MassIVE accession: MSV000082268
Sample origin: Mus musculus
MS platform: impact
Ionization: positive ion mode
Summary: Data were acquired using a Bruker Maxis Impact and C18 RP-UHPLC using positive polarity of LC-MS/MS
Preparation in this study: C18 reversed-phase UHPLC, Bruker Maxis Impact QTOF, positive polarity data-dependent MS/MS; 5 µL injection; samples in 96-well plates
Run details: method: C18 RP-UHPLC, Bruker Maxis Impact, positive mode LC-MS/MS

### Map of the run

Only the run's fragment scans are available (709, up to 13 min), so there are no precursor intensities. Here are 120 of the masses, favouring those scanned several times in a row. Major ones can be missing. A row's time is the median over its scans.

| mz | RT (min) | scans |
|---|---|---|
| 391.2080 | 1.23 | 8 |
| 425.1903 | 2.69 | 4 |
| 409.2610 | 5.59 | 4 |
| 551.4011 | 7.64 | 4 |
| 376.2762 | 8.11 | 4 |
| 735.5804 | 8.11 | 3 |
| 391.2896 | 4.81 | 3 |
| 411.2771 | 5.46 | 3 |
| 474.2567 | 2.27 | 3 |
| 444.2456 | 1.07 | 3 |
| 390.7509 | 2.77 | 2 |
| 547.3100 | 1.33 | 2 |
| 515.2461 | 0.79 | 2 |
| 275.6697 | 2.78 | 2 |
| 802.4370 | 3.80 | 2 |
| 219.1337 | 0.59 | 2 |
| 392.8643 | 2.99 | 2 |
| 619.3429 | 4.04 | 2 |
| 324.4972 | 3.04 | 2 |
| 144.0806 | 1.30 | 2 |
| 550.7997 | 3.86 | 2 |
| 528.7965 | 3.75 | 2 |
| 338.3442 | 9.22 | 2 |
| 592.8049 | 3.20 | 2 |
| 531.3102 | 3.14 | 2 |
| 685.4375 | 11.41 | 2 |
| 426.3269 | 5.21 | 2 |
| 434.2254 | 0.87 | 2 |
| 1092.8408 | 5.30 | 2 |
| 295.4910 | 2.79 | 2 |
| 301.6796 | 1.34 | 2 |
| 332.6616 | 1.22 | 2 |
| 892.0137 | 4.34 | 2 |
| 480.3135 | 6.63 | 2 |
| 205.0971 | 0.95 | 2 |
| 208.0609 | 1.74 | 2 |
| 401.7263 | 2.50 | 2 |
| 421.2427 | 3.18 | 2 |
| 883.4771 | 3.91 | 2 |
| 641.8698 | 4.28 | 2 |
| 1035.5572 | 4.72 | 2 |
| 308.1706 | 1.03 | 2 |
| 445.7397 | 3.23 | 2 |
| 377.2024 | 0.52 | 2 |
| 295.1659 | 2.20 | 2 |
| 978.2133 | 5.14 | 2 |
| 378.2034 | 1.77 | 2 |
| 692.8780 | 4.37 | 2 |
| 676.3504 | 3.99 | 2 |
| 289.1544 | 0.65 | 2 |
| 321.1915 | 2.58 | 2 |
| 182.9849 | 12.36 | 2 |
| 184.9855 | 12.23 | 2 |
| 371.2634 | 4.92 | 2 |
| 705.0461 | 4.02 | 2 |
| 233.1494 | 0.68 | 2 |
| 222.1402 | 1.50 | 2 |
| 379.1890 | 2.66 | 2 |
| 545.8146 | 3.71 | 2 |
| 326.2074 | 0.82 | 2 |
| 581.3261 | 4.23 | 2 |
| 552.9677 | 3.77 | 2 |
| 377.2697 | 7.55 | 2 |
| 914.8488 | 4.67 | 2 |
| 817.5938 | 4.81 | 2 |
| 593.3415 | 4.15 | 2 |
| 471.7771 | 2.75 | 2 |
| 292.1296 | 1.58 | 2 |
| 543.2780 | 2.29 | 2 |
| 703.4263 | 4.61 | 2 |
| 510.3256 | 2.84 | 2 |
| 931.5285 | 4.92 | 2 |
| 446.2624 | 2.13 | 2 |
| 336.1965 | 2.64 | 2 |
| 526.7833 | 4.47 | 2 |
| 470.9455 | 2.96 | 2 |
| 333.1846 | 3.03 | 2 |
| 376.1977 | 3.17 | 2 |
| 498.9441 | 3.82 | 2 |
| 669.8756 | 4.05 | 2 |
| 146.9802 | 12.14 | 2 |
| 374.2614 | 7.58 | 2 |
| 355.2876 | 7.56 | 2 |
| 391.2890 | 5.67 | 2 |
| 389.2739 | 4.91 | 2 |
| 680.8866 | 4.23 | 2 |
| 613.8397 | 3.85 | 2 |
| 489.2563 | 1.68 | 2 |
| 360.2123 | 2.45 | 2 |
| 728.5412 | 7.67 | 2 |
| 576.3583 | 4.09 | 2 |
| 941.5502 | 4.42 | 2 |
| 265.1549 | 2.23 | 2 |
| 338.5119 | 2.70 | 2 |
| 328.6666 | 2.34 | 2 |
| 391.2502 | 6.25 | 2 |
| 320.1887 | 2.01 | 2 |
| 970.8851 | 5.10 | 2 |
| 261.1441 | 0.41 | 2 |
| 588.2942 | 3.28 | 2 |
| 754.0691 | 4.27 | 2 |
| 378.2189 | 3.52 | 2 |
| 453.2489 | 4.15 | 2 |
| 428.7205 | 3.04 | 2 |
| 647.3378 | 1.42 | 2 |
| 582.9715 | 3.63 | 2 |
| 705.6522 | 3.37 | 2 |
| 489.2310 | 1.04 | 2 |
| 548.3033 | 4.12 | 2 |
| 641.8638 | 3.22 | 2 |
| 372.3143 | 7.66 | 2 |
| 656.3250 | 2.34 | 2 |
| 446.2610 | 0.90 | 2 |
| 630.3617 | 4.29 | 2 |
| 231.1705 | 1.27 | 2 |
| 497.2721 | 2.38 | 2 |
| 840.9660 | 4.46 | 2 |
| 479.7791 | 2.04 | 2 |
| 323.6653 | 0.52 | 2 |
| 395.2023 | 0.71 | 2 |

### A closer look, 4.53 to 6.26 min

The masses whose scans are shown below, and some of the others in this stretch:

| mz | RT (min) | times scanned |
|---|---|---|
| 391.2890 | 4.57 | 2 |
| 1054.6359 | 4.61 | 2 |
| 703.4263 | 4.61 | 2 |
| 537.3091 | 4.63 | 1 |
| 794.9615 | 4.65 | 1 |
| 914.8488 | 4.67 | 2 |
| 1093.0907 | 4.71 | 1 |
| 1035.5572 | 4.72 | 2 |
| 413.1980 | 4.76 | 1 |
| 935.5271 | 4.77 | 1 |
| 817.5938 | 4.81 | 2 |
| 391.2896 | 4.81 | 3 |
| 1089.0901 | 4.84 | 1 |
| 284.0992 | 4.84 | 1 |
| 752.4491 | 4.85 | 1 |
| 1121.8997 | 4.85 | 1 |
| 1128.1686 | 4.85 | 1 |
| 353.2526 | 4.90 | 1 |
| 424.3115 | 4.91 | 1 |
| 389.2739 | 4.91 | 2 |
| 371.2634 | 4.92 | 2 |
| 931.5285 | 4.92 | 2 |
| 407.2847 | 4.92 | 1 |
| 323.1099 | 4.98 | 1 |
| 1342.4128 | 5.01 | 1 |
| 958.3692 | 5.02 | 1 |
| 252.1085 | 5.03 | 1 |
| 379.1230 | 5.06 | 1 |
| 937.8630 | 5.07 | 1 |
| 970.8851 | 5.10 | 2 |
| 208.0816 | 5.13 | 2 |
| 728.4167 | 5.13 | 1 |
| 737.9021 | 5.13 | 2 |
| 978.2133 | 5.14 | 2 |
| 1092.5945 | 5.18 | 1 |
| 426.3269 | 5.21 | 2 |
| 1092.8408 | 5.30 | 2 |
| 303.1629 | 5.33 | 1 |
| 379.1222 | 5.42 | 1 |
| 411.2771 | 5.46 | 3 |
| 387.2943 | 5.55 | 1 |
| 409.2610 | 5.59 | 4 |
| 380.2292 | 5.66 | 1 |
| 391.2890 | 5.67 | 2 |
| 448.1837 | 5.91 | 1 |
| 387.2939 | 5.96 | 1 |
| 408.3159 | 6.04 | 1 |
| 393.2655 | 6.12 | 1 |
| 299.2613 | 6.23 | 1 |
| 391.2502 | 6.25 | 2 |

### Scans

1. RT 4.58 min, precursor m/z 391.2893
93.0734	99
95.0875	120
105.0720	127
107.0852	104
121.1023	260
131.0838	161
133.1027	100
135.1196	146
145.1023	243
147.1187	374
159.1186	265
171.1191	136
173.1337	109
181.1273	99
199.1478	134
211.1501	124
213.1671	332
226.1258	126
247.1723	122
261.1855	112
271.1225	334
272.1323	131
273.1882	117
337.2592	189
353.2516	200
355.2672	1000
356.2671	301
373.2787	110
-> Ion C24H39O4+, likely [M+H]+ of C24H38O4; structure open. (p = 0.72). Likely class: Steroids and steroid derivatives. A better scan would help confirm this.
Peak formulas, by exact mass:
  355.2672 C24H35O2+ (loss of 2 H2O)
  273.1882 C18H25O2+
  261.1855 C17H25O2+
  247.1723 C16H23O2+
  211.1501 C16H19+
  199.1478 C15H19+
  173.1337 C13H17+
  171.1191 C13H15+
  159.1186 C12H15+
  147.1187 C11H15+
  145.1023 C11H13+
  133.1027 C10H13+
  121.1023 C9H13+
  107.0852 C8H11+
  95.0875 C7H11+
Chance of each structure for C24H38O4 [M+H]+:
  CC(CCC(=O)O)C1CCC2C3CC(=O)C4CC(O)CCC4(C)C3CCC12C, p=0.07
  3beta,7beta-Dihydroxychol-5-en-24-oic Acid, CC(CCC(=O)O)C1CCC2C3C(O)C=C4CC(O)CCC4(C)C3CCC12C, p=0.04
  none of these, p=0.89

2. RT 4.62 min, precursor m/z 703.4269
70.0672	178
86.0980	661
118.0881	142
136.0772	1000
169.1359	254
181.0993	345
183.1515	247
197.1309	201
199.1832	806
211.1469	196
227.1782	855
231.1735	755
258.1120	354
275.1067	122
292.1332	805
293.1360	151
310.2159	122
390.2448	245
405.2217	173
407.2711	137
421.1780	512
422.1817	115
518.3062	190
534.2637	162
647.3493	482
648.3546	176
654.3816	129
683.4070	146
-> Small ions: 118.0881 C5H12NO2+, 86.0980 C5H12N+.

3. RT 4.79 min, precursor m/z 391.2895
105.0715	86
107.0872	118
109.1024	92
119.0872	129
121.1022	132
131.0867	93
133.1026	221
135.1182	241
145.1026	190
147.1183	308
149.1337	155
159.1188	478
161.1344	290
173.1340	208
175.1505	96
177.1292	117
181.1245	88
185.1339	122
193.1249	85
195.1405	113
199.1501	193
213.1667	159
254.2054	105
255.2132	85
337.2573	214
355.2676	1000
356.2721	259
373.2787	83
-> Ion C24H39O4+, likely [M+H]+ of C24H38O4; structure open. (p = 0.73). Likely class: Steroids and steroid derivatives. A better scan would help confirm this.
Peak formulas, by exact mass:
  355.2676 C24H35O2+ (loss of 2 H2O)
  255.2132 C19H27+
  199.1501 C15H19+
  195.1405 C12H19O2+
  193.1249 C12H17O2+
  185.1339 C14H17+
  181.1245 C11H17O2+
  177.1292 C12H17O+
  173.1340 C13H17+
  161.1344 C12H17+
  159.1188 C12H15+
  149.1337 C11H17+
  147.1183 C11H15+
  145.1026 C11H13+
  135.1182 C10H15+
  133.1026 C10H13+
  131.0867 C10H11+
  121.1022 C9H13+
  119.0872 C9H11+
  109.1024 C8H13+
  107.0872 C8H11+
  105.0715 C8H9+
Chance of each structure:
  CC(CCC(=O)O)C1CCC2C3CC(=O)C4CC(O)CCC4(C)C3CCC12C as [M+H]+, p=0.13
  3beta,7beta-Dihydroxychol-5-en-24-oic Acid, CC(CCC(=O)O)C1CCC2C3C(O)C=C4CC(O)CCC4(C)C3CCC12C as [M+H]+, p=0.05
  Muricholic acid, CC(CCC(=O)O)C1CCC2C3C(O)C(O)C4CC(O)CCC4(C)C3CCC12C as [M+H-H2O]+, p=0.03
  12alpha-hydroxy-3-oxo-5beta-cholan-24-oate, CC(CCC(=O)O)C1CCC2C3CCC4CC(=O)CCC4(C)C3CC(O)C12C as [M+H]+, p=0.03
  none of these, p=0.76

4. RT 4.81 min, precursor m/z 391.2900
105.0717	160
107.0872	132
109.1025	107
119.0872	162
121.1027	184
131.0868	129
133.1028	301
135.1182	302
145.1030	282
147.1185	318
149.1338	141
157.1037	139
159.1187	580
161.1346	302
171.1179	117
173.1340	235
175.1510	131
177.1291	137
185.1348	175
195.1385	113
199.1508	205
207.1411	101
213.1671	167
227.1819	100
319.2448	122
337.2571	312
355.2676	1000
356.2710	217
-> Mass differences fit 2 H2O to 355.2676, 3 H2O to 337.2571. Small ions: 149.1338 C11H17+, 135.1182 C10H15+, 121.1027 C9H13+, 109.1025 C8H13+, 107.0872 C8H11+. Candidate ion formulas, none certain: C21H43O4S+ 0.22.

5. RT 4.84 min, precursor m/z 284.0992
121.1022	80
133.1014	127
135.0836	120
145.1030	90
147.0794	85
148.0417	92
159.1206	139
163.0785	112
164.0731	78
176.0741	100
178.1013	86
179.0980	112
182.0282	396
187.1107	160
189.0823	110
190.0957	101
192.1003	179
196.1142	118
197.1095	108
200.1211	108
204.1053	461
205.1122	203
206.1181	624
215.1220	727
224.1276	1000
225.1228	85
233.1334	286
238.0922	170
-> Mass differences fit CH2O2 to 238.0922. Small ions: 121.1022 C9H13+.

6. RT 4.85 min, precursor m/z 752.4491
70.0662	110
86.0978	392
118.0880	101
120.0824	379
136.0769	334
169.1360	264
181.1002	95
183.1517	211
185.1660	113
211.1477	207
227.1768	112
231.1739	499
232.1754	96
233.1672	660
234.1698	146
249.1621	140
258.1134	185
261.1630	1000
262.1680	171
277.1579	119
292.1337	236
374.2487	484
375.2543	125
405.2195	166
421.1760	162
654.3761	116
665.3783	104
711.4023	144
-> Small ions: 118.0880 C5H12NO2+, 86.0978 C5H12N+, 70.0662 C4H8N+.

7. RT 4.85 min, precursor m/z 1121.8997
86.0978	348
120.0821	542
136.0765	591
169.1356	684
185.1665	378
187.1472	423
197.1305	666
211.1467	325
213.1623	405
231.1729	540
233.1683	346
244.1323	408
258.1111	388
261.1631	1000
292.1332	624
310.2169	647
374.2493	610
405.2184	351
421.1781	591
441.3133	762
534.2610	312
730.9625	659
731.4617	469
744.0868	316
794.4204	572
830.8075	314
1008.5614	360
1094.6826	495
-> Small ions: 169.1356 C9H17N2O+, 86.0978 C5H12N+.

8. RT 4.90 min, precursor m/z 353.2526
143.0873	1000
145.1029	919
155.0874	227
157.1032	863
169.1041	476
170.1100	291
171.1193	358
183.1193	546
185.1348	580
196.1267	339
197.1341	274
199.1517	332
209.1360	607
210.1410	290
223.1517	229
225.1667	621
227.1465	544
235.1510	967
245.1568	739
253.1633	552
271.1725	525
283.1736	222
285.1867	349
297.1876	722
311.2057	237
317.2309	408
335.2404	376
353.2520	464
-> Ion formula C24H33O2+; adduct and structure open. (p = 1.00). Likely class: Steroids and steroid derivatives.
Peak formulas, by exact mass:
  353.2520 C24H33O2+ precursor
  335.2404 C24H31O+ (loss of H2O)
  297.1876 C20H25O2+ (loss of C4H8)
  285.1867 C19H25O2+ (loss of C5H8)
  271.1725 C18H23O2+ (loss of C6H10)
  245.1568 C16H21O2+
  235.1510 C18H19+
  225.1667 C17H21+
  197.1341 C15H17+
  185.1348 C14H17+
  157.1032 C12H13+
  155.0874 C12H11+
  145.1029 C11H13+
  143.0873 C11H11+

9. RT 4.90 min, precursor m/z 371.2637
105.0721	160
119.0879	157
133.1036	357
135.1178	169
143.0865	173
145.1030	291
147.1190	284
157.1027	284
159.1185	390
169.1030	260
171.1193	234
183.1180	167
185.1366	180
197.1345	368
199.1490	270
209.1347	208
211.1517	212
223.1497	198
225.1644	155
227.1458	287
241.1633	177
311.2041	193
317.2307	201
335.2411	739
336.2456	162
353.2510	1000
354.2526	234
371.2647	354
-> Mass differences fit H2O to 353.2510, 2 H2O to 335.2411, 3 H2O to 317.2307. Small ions: 135.1178 C10H15+. Candidate ion formulas, none certain: C21H39O3S+ 0.19.

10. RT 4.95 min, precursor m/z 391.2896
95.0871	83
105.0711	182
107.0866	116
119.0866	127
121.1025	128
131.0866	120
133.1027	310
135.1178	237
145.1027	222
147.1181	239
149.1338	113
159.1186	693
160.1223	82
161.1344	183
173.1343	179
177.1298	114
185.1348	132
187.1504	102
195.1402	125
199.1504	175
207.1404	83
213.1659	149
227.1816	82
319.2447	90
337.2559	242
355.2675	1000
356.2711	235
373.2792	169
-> Ion formula C24H39O4+; adduct and structure open. (p = 0.95). Likely class: Steroids and steroid derivatives. A better scan would help confirm this.
Peak formulas, by exact mass:
  355.2675 C24H35O2+ (loss of 2 H2O)
  337.2559 C24H33O+ (loss of 3 H2O)
  319.2447 C24H31+
  227.1816 C17H23+
  213.1659 C16H21+
  207.1404 C13H19O2+
  199.1504 C15H19+
  195.1402 C12H19O2+
  187.1504 C14H19+
  185.1348 C14H17+
  173.1343 C13H17+
  161.1344 C12H17+
  159.1186 C12H15+
  149.1338 C11H17+
  147.1181 C11H15+
  145.1027 C11H13+
  135.1178 C10H15+
  133.1027 C10H13+
  131.0866 C10H11+
  121.1025 C9H13+
  119.0866 C9H11+
  107.0866 C8H11+
  105.0711 C8H9+
  95.0871 C7H11+
Chance of each structure:
  3beta,6beta-Dihydroxychol-4-en-24-oic Acid, CC(CCC(=O)O)C1CCC2C3CC(O)C4=CC(O)CCC4(C)C3CCC12C as [M+H]+, p=0.08
  3beta,7beta-Dihydroxychol-5-en-24-oic Acid, CC(CCC(=O)O)C1CCC2C3C(O)C=C4CC(O)CCC4(C)C3CCC12C as [M+H]+, p=0.04
  Muricholic acid, CC(CCC(=O)O)C1CCC2C3C(O)C(O)C4CC(O)CCC4(C)C3CCC12C as [M+H-H2O]+, p=0.04
  none of these, p=0.84

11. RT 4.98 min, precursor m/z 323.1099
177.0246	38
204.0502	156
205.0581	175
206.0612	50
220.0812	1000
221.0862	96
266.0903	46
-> Ion C15H19N2O4S+, likely [M+H]+ of C15H18N2O4S; structure open. (p = 0.75). Likely class: Carboxylic acids and derivatives.
Peak formulas, by exact mass:
  220.0812 C12H14NOS+
  204.0502 C11H10NOS+

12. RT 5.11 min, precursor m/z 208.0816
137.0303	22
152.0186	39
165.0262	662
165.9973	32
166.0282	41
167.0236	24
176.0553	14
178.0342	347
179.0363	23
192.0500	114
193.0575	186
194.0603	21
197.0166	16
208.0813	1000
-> Ion C11H14NOS+, likely [M+H]+ of C11H13NOS; structure open. A better scan would help confirm this. (p = 0.85).
Peak formulas, by exact mass:
  208.0813 C11H14NOS+ precursor
  192.0500 C10H10NOS+ (loss of CH4)
  178.0342 C9H8NOS+ (loss of C2H6)
  152.0186 C7H6NOS+ (loss of C4H8)

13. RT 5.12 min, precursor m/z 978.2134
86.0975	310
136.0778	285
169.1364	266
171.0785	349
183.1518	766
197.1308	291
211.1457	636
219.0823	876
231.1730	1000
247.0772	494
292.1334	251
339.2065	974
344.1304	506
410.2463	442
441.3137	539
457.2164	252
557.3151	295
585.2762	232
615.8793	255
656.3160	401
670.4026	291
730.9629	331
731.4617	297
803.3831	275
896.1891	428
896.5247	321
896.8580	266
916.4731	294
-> Small ions: 86.0975 C5H12N+.

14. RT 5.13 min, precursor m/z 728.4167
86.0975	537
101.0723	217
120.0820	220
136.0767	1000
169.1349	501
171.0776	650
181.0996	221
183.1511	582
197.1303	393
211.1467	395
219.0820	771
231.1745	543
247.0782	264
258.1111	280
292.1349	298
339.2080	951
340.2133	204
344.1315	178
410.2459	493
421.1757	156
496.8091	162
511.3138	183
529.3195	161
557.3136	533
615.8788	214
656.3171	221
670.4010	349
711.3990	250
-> Small ions: 101.0723 C4H9N2O+, 86.0975 C5H12N+.

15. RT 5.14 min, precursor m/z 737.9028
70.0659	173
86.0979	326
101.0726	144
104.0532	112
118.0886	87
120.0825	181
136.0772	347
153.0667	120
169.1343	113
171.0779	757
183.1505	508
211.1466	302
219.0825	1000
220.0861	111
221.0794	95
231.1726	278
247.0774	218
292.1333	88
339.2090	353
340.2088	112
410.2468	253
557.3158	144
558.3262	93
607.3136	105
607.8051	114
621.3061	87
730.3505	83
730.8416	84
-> Small ions: 101.0726 C4H9N2O+, 86.0979 C5H12N+, 70.0659 C4H8N+.

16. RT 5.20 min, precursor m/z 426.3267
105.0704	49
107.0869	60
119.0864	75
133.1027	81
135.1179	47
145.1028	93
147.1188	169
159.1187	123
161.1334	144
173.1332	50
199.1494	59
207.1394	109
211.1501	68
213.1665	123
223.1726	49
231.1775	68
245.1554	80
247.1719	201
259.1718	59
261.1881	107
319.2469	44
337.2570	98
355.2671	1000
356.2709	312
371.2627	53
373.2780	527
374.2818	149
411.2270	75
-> cholic acid, CC(CCC(=O)O)C1CCC2C3C(O)CC4CC(O)CCC4(C)C3CC(O)C12C or a close isomer (C24H40O5, [M+NH4]+). (p = 0.97). Likely class: Steroids and steroid derivatives.
Peak formulas, by exact mass:
  373.2780 C24H37O3+ (loss of 2 H2O + NH3)
  355.2671 C24H35O2+
  337.2570 C24H33O+
  319.2469 C17H35O5+
  213.1665 C16H21+
  211.1501 C16H19+
  207.1394 C13H19O2+
  199.1494 C15H19+
  173.1332 C13H17+
  161.1334 C12H17+
  159.1187 C12H15+
  147.1188 C11H15+
  145.1028 C11H13+
  135.1179 C10H15+
  133.1027 C10H13+
  119.0864 C9H11+
  107.0869 C8H11+
  105.0704 C8H9+
Chance of each structure for C24H40O5 [M+NH4]+:
  cholic acid, CC(CCC(=O)O)C1CCC2C3C(O)CC4CC(O)CCC4(C)C3CC(O)C12C, p=0.44
  Muricholic acid, CC(CCC(=O)O)C1CCC2C3C(O)C(O)C4CC(O)CCC4(C)C3CCC12C, p=0.10
  CC(CCC(=O)O)C1C(O)CC2C3C(O)CC4CCCCC4(C)C3CC(O)C21C, p=0.07
  CC(CCC(=O)O)C1CC(O)C2C3CCC4CC(O)CCC4(C)C3C(O)CC12C, p=0.05
  1,3,12-Trihydroxycholan-24-oic acid, CC(CCC(=O)O)C1CCC2C3CCC4CC(O)CC(O)C4(C)C3CC(O)C12C, p=0.04
  none of these, p=0.30

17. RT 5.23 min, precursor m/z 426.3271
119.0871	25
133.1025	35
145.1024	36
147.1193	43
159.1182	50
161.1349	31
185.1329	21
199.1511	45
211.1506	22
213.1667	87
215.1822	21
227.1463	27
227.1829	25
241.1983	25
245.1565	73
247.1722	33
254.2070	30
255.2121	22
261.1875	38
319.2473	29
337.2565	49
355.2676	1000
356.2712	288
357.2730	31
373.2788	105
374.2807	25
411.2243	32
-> Likely cholic acid, CC(CCC(=O)O)C1CCC2C3C(O)CC4CC(O)CCC4(C)C3CC(O)C12C or a close isomer (C24H40O5, [M+NH4]+). (p = 0.86). Likely class: Steroids and steroid derivatives. A better scan would help confirm this.
Peak formulas, by exact mass:
  355.2676 C24H35O2+
  337.2565 C24H33O+
  159.1182 C12H15+
Chance of each structure for C24H40O5 [M+NH4]+:
  cholic acid, CC(CCC(=O)O)C1CCC2C3C(O)CC4CC(O)CCC4(C)C3CC(O)C12C, p=0.33
  Muricholic acid, CC(CCC(=O)O)C1CCC2C3C(O)C(O)C4CC(O)CCC4(C)C3CCC12C, p=0.14
  1,3,12-Trihydroxycholan-24-oic acid, CC(CCC(=O)O)C1CCC2C3CCC4CC(O)CC(O)C4(C)C3CC(O)C12C, p=0.04
  avicholic acid, CC(CCC(=O)O)C1C(O)CC2C3C(O)CC4CC(O)CCC4(C)C3CCC21C, p=0.04
  6a,12a-Dihydroxylithocholic acid, CC(CCC(=O)O)C1CCC2C3CC(O)C4CC(O)CCC4(C)C3CC(O)C12C, p=0.03
  none of these, p=0.42

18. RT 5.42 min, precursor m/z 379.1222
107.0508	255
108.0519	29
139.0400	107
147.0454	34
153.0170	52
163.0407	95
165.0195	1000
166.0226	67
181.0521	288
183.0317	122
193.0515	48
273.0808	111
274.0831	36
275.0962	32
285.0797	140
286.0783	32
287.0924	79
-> Ion C22H19O6+, likely [M+H]+ of C22H18O6; structure open. (p = 0.97).
Peak formulas, by exact mass:
  287.0924 C16H15O5+ (loss of C6H4O)
  193.0515 C10H9O4+
  165.0195 C8H5O4+
  163.0407 C9H7O3+
  153.0170 C7H5O4+
  139.0400 C7H7O3+
  107.0508 C7H7O+
Chance of each structure for C22H18O6 [M+H]+:
  Phelligrin A, O=C1CC(c2ccc(O)cc2)Oc2cc(O)c(Cc3ccccc3O)c(O)c21, p=0.11
  none of these, p=0.89

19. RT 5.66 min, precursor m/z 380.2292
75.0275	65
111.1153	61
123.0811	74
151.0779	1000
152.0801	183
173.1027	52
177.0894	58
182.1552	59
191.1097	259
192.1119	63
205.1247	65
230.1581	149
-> Ion C21H34NO3S+, likely [M+H]+ of C21H33NO3S; structure open. (p = 0.91). Likely class: Benzopyrans.
Peak formulas, by exact mass:
  230.1581 C12H24NOS+
  191.1097 C9H19O2S+
  182.1552 C11H20NO+
  177.0894 C11H13O2+
  151.0779 C6H15O2S+
  123.0811 C8H11O+
  111.1153 C8H15+
  75.0275 C3H7S+
Chance of each structure for C21H33NO3S [M+H]+:
  CSCCNC(=O)C(C)CCCC1(C)CCc2cc(O)c(C)c(C)c2O1 (in silico), p=0.20
  none of these, p=0.80

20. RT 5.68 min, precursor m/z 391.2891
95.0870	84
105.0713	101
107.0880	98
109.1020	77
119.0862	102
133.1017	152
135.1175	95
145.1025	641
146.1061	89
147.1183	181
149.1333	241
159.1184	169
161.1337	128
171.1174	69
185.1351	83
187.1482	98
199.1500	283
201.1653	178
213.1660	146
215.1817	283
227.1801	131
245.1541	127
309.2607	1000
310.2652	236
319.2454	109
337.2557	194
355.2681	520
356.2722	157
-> [M+H]+ of C24H38O4; best candidate, uncertain: 12-Ketolithocholic acid, CC(CCC(=O)O)C1CCC2C3CCC4CC(O)CCC4(C)C3CC(=O)C12C. (p = 0.56).
Peak formulas, by exact mass:
  337.2557 C24H33O+ (loss of 3 H2O)
  319.2454 C24H31+
  309.2607 C23H33+
  245.1541 C16H21O2+
  227.1801 C17H23+
  215.1817 C16H23+
  213.1660 C16H21+
  201.1653 C15H21+
  199.1500 C15H19+
  187.1482 C14H19+
  171.1174 C13H15+
  161.1337 C12H17+
  159.1184 C12H15+
  149.1333 C11H17+
  147.1183 C11H15+
  145.1025 C11H13+
  135.1175 C10H15+
  133.1017 C10H13+
  119.0862 C9H11+
  109.1020 C8H13+
  105.0713 C8H9+
  95.0870 C7H11+
Chance of each structure for C24H38O4 [M+H]+:
  12-Ketolithocholic acid, CC(CCC(=O)O)C1CCC2C3CCC4CC(O)CCC4(C)C3CC(=O)C12C, p=0.56
  CC(CC(O)C(=O)O)C1CCC2C3CCC4CCCCC4(C)C3CC(=O)C12C, p=0.05
  7beta-Hydroxy-12-oxo-5beta-cholan-24-oic Acid, CC(CCC(=O)O)C1CCC2C3C(O)CC4CCCCC4(C)C3CC(=O)C12C, p=0.04
  none of these, p=0.35

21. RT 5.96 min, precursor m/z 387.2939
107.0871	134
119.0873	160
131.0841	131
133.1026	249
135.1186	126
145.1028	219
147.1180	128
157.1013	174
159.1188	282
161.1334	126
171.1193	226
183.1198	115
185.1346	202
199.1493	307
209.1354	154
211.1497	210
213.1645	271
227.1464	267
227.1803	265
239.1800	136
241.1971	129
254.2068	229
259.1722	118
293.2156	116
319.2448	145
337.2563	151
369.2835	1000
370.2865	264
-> Best structure, with high confidence: Cholic Acid, Methyl Ester, COC(=O)CCC(C)C1CCC2C3C(O)CC4CC(O)CCC4(C)C3CC(O)C12C (C25H42O5, [M+H-2H2O]+). (p = 0.91). Likely class: Steroids and steroid derivatives.
Peak formulas, by exact mass:
  369.2835 C25H37O2+ (loss of H2O)
  337.2563 C24H33O+
  319.2448 C24H31+
  259.1722 C17H23O2+
  241.1971 C18H25+
  239.1800 C18H23+
  227.1803 C17H23+
  213.1645 C16H21+
  211.1497 C16H19+
  199.1493 C15H19+
  185.1346 C14H17+
  161.1334 C12H17+
  159.1188 C12H15+
  157.1013 C12H13+
  147.1180 C11H15+
  145.1028 C11H13+
  135.1186 C10H15+
  133.1026 C10H13+
  131.0841 C10H11+
  119.0873 C9H11+
  107.0871 C8H11+
Chance of each structure for C25H42O5 [M+H-2H2O]+:
  Cholic Acid, Methyl Ester, COC(=O)CCC(C)C1CCC2C3C(O)CC4CC(O)CCC4(C)C3CC(O)C12C, p=0.91
  none of these, p=0.09

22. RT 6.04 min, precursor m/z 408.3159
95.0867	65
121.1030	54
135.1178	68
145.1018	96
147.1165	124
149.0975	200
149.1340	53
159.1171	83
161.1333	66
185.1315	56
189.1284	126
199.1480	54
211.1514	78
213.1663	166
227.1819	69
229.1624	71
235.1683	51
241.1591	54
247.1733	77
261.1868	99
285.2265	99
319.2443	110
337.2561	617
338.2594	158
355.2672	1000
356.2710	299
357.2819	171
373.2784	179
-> Tentative composition C24H42NO4+. A better scan would help confirm this. (p = 0.50).
Peak formulas, by exact mass:
  373.2784 C24H37O3+ (loss of H2O + NH3)
  355.2672 C24H35O2+ (loss of 2 H2O + NH3)
  337.2561 C24H33O+
  319.2443 C24H31+
  261.1868 C17H25O2+
  235.1683 C15H23O2+
  213.1663 C16H21+
  199.1480 C15H19+
  189.1284 C13H17O+
  185.1315 C14H17+
  161.1333 C12H17+
  159.1171 C12H15+
  149.1340 C11H17+
  149.0975 C10H13O+
  147.1165 C11H15+
  145.1018 C11H13+
  135.1178 C10H15+
  121.1030 C9H13+
  95.0867 C7H11+
Chance of each structure for C24H38O4 [M+NH4]+:
  3a,7k-chenodeoxy-cholic-acid, CC(CCC(=O)O)C1CCC2C3C(=O)CC4CC(O)CCC4(C)C3CCC12C, p=0.11
  CC(CCC(=O)O)C1CCC2C3CC(=O)C4CC(O)CCC4(C)C3CCC12C, p=0.04
  Apocholic acid, CC(CCC(=O)O)C1CCC2=C3CCC4CC(O)CCC4(C)C3CC(O)C21C, p=0.04
  none of these, p=0.81

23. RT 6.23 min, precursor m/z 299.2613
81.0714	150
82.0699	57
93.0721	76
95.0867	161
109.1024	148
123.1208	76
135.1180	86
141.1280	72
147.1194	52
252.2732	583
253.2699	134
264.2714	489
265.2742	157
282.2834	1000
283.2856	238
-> Small ions: 109.1024 C8H13+, 95.0867 C7H11+, 81.0714 C6H9+.

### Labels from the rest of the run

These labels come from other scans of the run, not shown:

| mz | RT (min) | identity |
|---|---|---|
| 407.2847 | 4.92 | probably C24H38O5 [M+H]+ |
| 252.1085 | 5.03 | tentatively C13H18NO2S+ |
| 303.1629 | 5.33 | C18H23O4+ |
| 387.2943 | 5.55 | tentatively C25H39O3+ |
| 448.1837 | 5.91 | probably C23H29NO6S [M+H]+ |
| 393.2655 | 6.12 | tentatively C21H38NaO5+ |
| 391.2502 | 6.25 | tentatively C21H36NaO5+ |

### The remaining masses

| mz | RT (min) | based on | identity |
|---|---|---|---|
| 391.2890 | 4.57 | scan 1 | probably C24H38O4 [M+H]+ |
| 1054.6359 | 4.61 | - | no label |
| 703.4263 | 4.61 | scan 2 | no label |
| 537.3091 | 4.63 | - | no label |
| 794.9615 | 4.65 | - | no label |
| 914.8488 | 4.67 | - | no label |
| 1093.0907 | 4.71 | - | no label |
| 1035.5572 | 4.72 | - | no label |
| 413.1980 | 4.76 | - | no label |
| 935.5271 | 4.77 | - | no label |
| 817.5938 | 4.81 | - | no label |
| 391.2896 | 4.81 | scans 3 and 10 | probably C24H38O4 [M+H]+ |
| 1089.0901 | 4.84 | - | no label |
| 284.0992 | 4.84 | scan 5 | no label |
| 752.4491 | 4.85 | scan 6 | no label |
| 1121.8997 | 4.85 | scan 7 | no label |
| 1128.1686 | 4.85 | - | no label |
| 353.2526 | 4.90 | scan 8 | C24H33O2+ |
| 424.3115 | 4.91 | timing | probably [M+NH4]+ of the molecule that gives 407.2847 (C24H38O5) |
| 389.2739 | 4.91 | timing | probably [M+H-H2O]+ of the molecule that gives 407.2847 (C24H38O5) |
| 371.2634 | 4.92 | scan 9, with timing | probably [M+H-2H2O]+ of the molecule that gives 407.2847 (C24H38O5) |
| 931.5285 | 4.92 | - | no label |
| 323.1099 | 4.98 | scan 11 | probably C15H18N2O4S [M+H]+ |
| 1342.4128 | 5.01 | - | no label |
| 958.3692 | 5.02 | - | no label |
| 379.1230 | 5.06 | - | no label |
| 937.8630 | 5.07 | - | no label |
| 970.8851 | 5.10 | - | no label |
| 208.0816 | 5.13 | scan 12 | probably C11H13NOS [M+H]+ |
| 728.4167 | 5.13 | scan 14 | no label |
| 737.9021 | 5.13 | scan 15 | no label |
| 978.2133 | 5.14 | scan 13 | no label |
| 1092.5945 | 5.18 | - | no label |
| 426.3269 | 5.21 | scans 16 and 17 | cholic acid or an isomer, C24H40O5 [M+NH4]+ |
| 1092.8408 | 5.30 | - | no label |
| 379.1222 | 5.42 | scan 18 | probably C22H18O6 [M+H]+ |
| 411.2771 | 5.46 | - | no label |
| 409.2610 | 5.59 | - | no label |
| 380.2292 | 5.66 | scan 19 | probably C21H33NO3S [M+H]+ |
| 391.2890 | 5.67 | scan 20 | tentatively 12-Ketolithocholic acid, C24H38O4 [M+H]+ |
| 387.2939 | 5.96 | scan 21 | Cholic Acid, Methyl Ester, C25H42O5 [M+H-2H2O]+ |
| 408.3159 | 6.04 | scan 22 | tentatively C24H42NO4+ |
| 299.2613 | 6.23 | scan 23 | no label |

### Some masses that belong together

- At 4.92 min, 4 masses probably come from one molecule, C24H38O5: 407.2847 [M+H]+, 424.3115 [M+NH4]+, 389.2739 [M+H-H2O]+ and 371.2634 [M+H-2H2O]+.